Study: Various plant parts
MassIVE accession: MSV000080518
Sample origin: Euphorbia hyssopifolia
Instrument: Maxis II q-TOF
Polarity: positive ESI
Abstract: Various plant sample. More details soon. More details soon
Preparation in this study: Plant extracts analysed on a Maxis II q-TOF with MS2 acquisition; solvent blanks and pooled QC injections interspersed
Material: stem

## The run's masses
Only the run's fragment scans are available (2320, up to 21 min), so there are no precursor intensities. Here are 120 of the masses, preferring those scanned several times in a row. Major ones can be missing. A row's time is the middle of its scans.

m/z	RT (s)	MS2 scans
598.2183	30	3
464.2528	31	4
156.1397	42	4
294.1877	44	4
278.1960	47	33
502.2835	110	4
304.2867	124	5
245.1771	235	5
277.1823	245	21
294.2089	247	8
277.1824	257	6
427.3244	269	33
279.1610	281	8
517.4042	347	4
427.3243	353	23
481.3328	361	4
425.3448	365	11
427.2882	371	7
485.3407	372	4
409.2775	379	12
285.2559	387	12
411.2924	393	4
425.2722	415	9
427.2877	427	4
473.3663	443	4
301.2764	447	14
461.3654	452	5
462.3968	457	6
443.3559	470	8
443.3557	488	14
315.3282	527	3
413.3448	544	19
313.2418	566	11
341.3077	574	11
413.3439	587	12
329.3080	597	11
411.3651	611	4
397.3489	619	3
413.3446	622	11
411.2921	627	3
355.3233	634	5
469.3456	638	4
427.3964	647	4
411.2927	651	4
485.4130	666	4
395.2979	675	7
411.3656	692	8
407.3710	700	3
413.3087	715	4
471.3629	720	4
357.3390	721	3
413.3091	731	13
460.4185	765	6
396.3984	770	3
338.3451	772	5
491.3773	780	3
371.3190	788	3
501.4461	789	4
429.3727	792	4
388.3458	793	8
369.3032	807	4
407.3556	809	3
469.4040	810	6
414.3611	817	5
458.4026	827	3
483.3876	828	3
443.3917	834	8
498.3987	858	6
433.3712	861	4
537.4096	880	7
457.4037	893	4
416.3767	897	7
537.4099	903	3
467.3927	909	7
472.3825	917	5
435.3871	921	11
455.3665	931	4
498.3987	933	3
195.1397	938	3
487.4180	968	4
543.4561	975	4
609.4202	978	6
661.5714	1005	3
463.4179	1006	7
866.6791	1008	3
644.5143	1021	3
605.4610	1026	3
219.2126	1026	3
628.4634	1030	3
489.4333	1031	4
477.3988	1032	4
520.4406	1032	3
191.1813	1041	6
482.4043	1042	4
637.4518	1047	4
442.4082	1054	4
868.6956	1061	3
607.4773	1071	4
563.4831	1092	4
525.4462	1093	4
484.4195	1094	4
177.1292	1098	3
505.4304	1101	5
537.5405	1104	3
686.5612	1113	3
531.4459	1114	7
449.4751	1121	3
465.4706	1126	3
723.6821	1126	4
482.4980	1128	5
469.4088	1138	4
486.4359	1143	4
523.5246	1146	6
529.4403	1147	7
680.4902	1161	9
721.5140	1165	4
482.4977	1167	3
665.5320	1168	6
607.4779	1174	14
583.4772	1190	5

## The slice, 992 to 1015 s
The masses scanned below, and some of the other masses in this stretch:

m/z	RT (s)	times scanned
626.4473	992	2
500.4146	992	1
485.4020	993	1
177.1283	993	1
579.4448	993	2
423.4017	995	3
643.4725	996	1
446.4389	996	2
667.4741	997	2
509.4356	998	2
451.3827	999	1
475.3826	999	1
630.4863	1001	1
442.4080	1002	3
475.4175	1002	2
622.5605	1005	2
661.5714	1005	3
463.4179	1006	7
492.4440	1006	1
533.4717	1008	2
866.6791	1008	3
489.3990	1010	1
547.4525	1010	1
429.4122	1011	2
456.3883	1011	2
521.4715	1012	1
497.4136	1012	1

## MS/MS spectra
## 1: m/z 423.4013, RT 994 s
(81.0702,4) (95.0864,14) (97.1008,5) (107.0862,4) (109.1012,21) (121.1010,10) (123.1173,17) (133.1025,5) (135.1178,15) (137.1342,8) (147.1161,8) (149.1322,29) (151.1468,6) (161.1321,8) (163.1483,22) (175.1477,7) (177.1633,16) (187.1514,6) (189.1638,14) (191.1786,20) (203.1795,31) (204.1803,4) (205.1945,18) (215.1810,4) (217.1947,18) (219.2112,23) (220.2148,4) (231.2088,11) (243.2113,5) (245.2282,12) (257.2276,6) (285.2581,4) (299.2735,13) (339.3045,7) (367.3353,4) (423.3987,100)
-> Tentative composition C31H51+.
Peak formulas, by exact mass: m/z 81.0702 C6H9+; m/z 95.0864 C7H11+; m/z 97.1008 C7H13+; m/z 107.0862 C8H11+; m/z 109.1012 C8H13+; m/z 161.1321 C12H17+; m/z 175.1477 C13H19+; m/z 177.1633 C13H21+; m/z 189.1638 C14H21+; m/z 191.1786 C14H23+; m/z 205.1945 C15H25+; m/z 217.1947 C16H25+; m/z 219.2112 C16H27+; m/z 243.2113 C18H27+; m/z 257.2276 C19H29+; m/z 285.2581 C21H33+; m/z 299.2735 C22H35+; m/z 339.3045 C25H39+; m/z 367.3353 C27H43+; m/z 423.3987 C31H51+ (precursor)

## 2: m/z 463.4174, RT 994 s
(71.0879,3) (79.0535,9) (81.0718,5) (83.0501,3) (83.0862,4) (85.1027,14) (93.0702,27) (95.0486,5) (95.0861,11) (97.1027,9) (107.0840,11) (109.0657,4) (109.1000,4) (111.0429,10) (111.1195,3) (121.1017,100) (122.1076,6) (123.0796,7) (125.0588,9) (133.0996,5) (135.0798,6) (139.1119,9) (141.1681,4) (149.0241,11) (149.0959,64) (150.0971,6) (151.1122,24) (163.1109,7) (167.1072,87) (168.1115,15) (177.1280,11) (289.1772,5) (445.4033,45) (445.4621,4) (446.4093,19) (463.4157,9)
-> Ion C30H55O3+; neutral C30H54O3, RDBE 4; structure open.
Peak formulas, by exact mass: m/z 79.0535 C6H7+; m/z 93.0702 C7H9+; m/z 95.0486 C6H7O+; m/z 95.0861 C7H11+; m/z 123.0796 C8H11O+; m/z 125.0588 C7H9O2+; m/z 135.0798 C9H11O+; m/z 139.1119 C9H15O+; m/z 149.0959 C10H13O+; m/z 151.1122 C10H15O+; m/z 163.1109 C11H15O+; m/z 167.1072 C10H15O2+; m/z 177.1280 C12H17O+; m/z 445.4033 C30H53O2+; m/z 463.4157 C30H55O3+ (precursor)

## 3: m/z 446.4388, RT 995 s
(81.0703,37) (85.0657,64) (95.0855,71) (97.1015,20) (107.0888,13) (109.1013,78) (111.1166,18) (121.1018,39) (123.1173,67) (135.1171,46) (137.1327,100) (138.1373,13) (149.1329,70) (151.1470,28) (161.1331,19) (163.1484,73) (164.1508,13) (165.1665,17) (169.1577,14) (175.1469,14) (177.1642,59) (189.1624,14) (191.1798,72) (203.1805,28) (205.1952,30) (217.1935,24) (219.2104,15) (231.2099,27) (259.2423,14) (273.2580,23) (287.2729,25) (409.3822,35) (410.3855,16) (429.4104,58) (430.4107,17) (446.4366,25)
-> Ion C30H56NO+, likely [M+NH4]+ of C30H52O; structure open.
Peak formulas, by exact mass: m/z 81.0703 C6H9+; m/z 85.0657 C5H9O+; m/z 95.0855 C7H11+; m/z 97.1015 C7H13+; m/z 109.1013 C8H13+; m/z 111.1166 C8H15+; m/z 137.1327 C10H17+; m/z 161.1331 C12H17+; m/z 169.1577 C11H21O+; m/z 177.1642 C13H21+; m/z 191.1798 C14H23+; m/z 205.1952 C15H25+; m/z 219.2104 C16H27+; m/z 231.2099 C17H27+; m/z 259.2423 C19H31+; m/z 273.2580 C20H33+; m/z 287.2729 C21H35+; m/z 429.4104 C30H53O+; m/z 446.4366 C30H56NO+ (precursor)

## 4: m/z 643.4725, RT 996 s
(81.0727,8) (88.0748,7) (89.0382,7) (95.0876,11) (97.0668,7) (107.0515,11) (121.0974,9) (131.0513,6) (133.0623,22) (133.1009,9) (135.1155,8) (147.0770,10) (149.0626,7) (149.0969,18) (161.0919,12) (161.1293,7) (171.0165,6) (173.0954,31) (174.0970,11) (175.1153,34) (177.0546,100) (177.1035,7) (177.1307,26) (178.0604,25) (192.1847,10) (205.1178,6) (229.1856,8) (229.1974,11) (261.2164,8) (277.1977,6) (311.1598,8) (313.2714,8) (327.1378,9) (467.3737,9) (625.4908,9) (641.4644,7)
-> Tentative composition C38H63N2O6+.
Peak formulas, by exact mass: m/z 88.0748 C4H10NO+; m/z 89.0382 C7H5+; m/z 133.1009 C10H13+; m/z 147.0770 C5H11N2O3+; m/z 149.0969 C10H13O+; m/z 161.0919 C6H13N2O3+; m/z 161.1293 C7H17N2O2+; m/z 173.0954 C12H13O+; m/z 177.0546 C10H9O3+; m/z 205.1178 C8H17N2O4+; m/z 261.2164 C13H29N2O3+; m/z 311.1598 C15H23N2O5+; m/z 327.1378 C23H19O2+; m/z 467.3737 C28H51O5+

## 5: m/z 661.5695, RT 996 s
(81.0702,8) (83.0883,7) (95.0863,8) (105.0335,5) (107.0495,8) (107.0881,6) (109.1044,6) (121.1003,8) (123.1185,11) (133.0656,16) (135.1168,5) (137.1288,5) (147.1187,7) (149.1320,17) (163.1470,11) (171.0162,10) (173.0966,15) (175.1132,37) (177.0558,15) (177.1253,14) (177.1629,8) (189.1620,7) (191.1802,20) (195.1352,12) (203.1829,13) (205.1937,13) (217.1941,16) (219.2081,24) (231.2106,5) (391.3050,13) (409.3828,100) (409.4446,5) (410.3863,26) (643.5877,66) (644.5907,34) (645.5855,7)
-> Low-mass fragments fit 107.0495 C7H7O+, 81.0702 C6H9+.

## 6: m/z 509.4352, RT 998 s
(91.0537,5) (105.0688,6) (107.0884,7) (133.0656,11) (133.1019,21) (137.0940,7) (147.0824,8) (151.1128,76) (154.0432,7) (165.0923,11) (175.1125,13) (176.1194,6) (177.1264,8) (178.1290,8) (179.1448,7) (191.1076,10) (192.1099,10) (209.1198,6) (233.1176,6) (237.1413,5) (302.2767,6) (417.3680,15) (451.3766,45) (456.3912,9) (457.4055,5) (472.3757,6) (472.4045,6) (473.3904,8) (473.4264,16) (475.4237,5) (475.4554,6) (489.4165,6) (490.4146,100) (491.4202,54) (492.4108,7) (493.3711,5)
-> Tentative composition C30H57N2O4+.
Peak formulas, by exact mass: m/z 91.0537 C7H7+; m/z 133.0656 C9H9O+; m/z 133.1019 C10H13+; m/z 175.1125 C12H15O+; m/z 177.1264 C12H17O+; m/z 233.1176 C14H17O3+; m/z 417.3680 C23H49N2O4+; m/z 451.3766 C28H51O4+; m/z 490.4146 C30H54N2O3+•; m/z 491.4202 C30H55N2O3+

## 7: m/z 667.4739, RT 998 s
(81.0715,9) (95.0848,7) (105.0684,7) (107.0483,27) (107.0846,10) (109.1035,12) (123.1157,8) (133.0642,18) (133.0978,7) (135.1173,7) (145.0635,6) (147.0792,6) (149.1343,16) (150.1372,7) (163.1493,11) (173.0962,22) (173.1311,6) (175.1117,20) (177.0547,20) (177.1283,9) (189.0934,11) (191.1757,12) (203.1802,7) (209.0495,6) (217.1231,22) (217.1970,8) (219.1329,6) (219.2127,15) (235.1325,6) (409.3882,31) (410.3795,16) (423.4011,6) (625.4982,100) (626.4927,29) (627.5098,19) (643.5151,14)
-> Tentative composition C40H63N2O6+. This ion alone may not settle the call.

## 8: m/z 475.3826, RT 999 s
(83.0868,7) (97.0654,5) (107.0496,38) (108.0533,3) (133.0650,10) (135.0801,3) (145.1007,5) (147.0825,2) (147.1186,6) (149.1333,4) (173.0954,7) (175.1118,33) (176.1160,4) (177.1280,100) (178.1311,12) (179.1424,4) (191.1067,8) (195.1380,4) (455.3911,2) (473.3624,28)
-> Tentative formulas, best first: C30H51O4+ 0.86. If C30H51O4+: peaks explained: 195.1380 C12H19O2+, 191.1067 C12H15O2+, 179.1424 C12H19O+, 177.1280 C12H17O+, 175.1118 C12H15O+, 173.0954 C12H13O+, 145.1007 C11H13+, 133.0650 C9H9O+, 107.0496 C7H7O+, 97.0654 C6H9O+.

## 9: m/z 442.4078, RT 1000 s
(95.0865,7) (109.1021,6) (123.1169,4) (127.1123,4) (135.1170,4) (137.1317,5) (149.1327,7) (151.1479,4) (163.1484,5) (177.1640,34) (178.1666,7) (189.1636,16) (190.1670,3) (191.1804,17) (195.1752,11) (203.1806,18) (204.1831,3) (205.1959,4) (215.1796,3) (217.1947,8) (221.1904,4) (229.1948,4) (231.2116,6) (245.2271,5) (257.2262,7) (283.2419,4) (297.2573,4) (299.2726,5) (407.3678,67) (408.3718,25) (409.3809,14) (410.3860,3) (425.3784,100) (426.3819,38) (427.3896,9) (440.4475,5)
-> The ion is C30H52NO+. This ion alone may not settle the call.
Peak formulas, by exact mass: m/z 95.0865 C7H11+; m/z 109.1021 C8H13+; m/z 137.1317 C10H17+; m/z 151.1479 C11H19+; m/z 177.1640 C13H21+; m/z 189.1636 C14H21+; m/z 195.1752 C13H23O+; m/z 205.1959 C15H25+; m/z 217.1947 C16H25+; m/z 221.1904 C15H25O+; m/z 231.2116 C17H27+; m/z 245.2271 C18H29+; m/z 257.2262 C19H29+; m/z 299.2726 C22H35+; m/z 407.3678 C30H47+; m/z 425.3784 C30H49O+

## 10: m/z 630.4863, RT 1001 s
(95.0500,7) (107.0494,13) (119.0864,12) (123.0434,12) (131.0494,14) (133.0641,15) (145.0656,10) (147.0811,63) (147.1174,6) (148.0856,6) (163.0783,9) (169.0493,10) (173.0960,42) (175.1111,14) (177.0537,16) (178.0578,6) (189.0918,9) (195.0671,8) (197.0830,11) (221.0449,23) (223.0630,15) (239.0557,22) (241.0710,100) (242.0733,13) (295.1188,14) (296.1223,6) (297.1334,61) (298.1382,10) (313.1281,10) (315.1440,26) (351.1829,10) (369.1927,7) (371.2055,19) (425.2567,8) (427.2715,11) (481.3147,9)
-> Low-mass fragments fit 107.0494 C7H7O+.

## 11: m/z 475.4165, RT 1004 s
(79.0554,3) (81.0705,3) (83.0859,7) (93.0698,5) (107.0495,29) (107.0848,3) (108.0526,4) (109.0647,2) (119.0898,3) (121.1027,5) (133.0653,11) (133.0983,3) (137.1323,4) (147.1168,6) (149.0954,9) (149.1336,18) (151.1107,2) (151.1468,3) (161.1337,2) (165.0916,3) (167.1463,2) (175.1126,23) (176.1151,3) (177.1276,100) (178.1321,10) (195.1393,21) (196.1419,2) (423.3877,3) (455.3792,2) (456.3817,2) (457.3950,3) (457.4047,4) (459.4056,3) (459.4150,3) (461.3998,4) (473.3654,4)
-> Tentative composition C31H55O3+.
Peak formulas, by exact mass: m/z 83.0859 C6H11+; m/z 93.0698 C7H9+; m/z 107.0495 C7H7O+; m/z 133.0653 C9H9O+; m/z 137.1323 C10H17+; m/z 149.0954 C10H13O+; m/z 175.1126 C12H15O+; m/z 177.1276 C12H17O+; m/z 461.3998 C30H53O3+

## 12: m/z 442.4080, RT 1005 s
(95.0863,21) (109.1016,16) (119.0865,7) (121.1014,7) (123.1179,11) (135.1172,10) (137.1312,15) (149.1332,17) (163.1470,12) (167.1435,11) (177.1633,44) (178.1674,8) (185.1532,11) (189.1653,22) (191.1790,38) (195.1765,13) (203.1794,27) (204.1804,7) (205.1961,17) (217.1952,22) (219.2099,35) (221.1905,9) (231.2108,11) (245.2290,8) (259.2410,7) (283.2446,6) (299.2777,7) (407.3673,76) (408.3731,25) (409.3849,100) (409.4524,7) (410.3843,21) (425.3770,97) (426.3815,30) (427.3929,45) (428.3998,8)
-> The ion is C30H52NO+. This ion alone may not settle the call.
Peak formulas, by exact mass: m/z 95.0863 C7H11+; m/z 109.1016 C8H13+; m/z 119.0865 C9H11+; m/z 167.1435 C11H19O+; m/z 177.1633 C13H21+; m/z 191.1790 C14H23+; m/z 205.1961 C15H25+; m/z 217.1952 C16H25+; m/z 219.2099 C16H27+; m/z 221.1905 C15H25O+; m/z 231.2108 C17H27+; m/z 259.2410 C19H31+; m/z 407.3673 C30H47+; m/z 425.3770 C30H49O+

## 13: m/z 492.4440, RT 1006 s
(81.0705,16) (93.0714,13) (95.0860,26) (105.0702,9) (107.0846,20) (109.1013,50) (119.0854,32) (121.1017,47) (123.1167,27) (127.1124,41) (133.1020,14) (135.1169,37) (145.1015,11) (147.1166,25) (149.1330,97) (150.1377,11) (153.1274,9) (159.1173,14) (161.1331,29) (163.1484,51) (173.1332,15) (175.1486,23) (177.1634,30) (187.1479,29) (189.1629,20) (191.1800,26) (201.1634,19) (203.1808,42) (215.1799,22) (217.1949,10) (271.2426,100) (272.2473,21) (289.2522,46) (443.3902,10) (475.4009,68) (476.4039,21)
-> Tentative composition C31H58NO3+. This ion alone may not settle the call.
Peak formulas, by exact mass: m/z 81.0705 C6H9+; m/z 95.0860 C7H11+; m/z 105.0702 C8H9+; m/z 107.0846 C8H11+; m/z 109.1013 C8H13+; m/z 119.0854 C9H11+; m/z 127.1124 C8H15O+; m/z 133.1020 C10H13+; m/z 145.1015 C11H13+; m/z 153.1274 C10H17O+; m/z 159.1173 C12H15+; m/z 161.1331 C12H17+; m/z 173.1332 C13H17+; m/z 175.1486 C13H19+; m/z 177.1634 C13H21+; m/z 187.1479 C14H19+; m/z 189.1629 C14H21+; m/z 191.1800 C14H23+; m/z 201.1634 C15H21+; m/z 215.1799 C16H23+; m/z 217.1949 C16H25+; m/z 289.2522 C20H33O+; m/z 443.3902 C30H51O2+

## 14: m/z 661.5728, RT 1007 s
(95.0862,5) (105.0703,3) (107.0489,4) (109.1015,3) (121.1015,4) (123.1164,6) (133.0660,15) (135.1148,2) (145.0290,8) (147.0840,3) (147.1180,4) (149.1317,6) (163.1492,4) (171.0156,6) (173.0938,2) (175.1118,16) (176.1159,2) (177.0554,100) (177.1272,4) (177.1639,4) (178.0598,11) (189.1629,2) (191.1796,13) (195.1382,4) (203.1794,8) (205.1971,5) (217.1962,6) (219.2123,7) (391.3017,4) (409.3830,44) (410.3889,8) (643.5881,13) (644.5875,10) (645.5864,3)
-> No confident match or formula.

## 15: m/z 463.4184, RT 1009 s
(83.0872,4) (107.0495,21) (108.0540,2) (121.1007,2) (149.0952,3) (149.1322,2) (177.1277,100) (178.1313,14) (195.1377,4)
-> Tentative composition C30H55O3+. This ion alone may not settle the call.
Peak formulas, by exact mass: m/z 107.0495 C7H7O+; m/z 177.1277 C12H17O+; m/z 195.1377 C12H19O2+

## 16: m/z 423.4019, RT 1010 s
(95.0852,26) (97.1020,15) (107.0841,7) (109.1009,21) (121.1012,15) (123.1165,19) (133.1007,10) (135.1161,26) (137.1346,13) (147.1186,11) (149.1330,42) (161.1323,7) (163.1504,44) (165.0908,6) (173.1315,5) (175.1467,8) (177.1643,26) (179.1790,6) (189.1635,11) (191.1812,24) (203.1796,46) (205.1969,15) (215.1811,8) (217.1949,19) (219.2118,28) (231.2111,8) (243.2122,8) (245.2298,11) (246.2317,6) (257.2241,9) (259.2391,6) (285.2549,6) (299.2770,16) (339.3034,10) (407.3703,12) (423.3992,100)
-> Tentative composition C31H51+.
Peak formulas, by exact mass: m/z 95.0852 C7H11+; m/z 97.1020 C7H13+; m/z 109.1009 C8H13+; m/z 133.1007 C10H13+; m/z 161.1323 C12H17+; m/z 173.1315 C13H17+; m/z 177.1643 C13H21+; m/z 179.1790 C13H23+; m/z 189.1635 C14H21+; m/z 217.1949 C16H25+; m/z 219.2118 C16H27+; m/z 231.2111 C17H27+; m/z 339.3034 C25H39+; m/z 423.3992 C31H51+ (precursor)

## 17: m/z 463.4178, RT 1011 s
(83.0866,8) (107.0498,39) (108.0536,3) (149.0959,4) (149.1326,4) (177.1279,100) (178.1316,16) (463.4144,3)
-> Tentative composition C30H55O3+. This ion alone may not settle the call.
Peak formulas, by exact mass: m/z 107.0498 C7H7O+; m/z 177.1279 C12H17O+; m/z 463.4144 C30H55O3+ (precursor)

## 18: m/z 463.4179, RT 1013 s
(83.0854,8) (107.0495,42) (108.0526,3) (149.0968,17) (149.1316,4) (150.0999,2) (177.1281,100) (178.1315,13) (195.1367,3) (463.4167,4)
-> Tentative composition C30H55O3+. This ion alone may not settle the call.
Peak formulas, by exact mass: m/z 83.0854 C6H11+; m/z 107.0495 C7H7O+; m/z 149.0968 C10H13O+; m/z 177.1281 C12H17O+; m/z 463.4167 C30H55O3+ (precursor)

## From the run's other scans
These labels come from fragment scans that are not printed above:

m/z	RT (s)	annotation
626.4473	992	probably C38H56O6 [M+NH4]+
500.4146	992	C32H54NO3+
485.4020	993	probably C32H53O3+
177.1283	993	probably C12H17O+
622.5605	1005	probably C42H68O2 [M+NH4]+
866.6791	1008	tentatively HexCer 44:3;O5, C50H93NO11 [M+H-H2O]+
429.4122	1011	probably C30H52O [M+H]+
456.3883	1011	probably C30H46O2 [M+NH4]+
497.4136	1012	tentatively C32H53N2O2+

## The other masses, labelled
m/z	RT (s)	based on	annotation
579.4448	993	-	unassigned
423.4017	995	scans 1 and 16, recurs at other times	tentatively C31H51+ (perhaps background, or a peak's tail)
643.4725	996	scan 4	tentatively C38H63N2O6+
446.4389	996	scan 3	probably C30H52O [M+NH4]+
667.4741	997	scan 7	tentatively C40H63N2O6+
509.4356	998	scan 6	tentatively C30H57N2O4+
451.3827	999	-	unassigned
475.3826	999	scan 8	unassigned
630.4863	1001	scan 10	unassigned
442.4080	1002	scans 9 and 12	probably C30H52NO+
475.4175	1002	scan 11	tentatively C31H55O3+
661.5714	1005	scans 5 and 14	unassigned
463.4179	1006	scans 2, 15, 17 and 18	C30H55O3+
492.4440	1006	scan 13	tentatively C31H58NO3+
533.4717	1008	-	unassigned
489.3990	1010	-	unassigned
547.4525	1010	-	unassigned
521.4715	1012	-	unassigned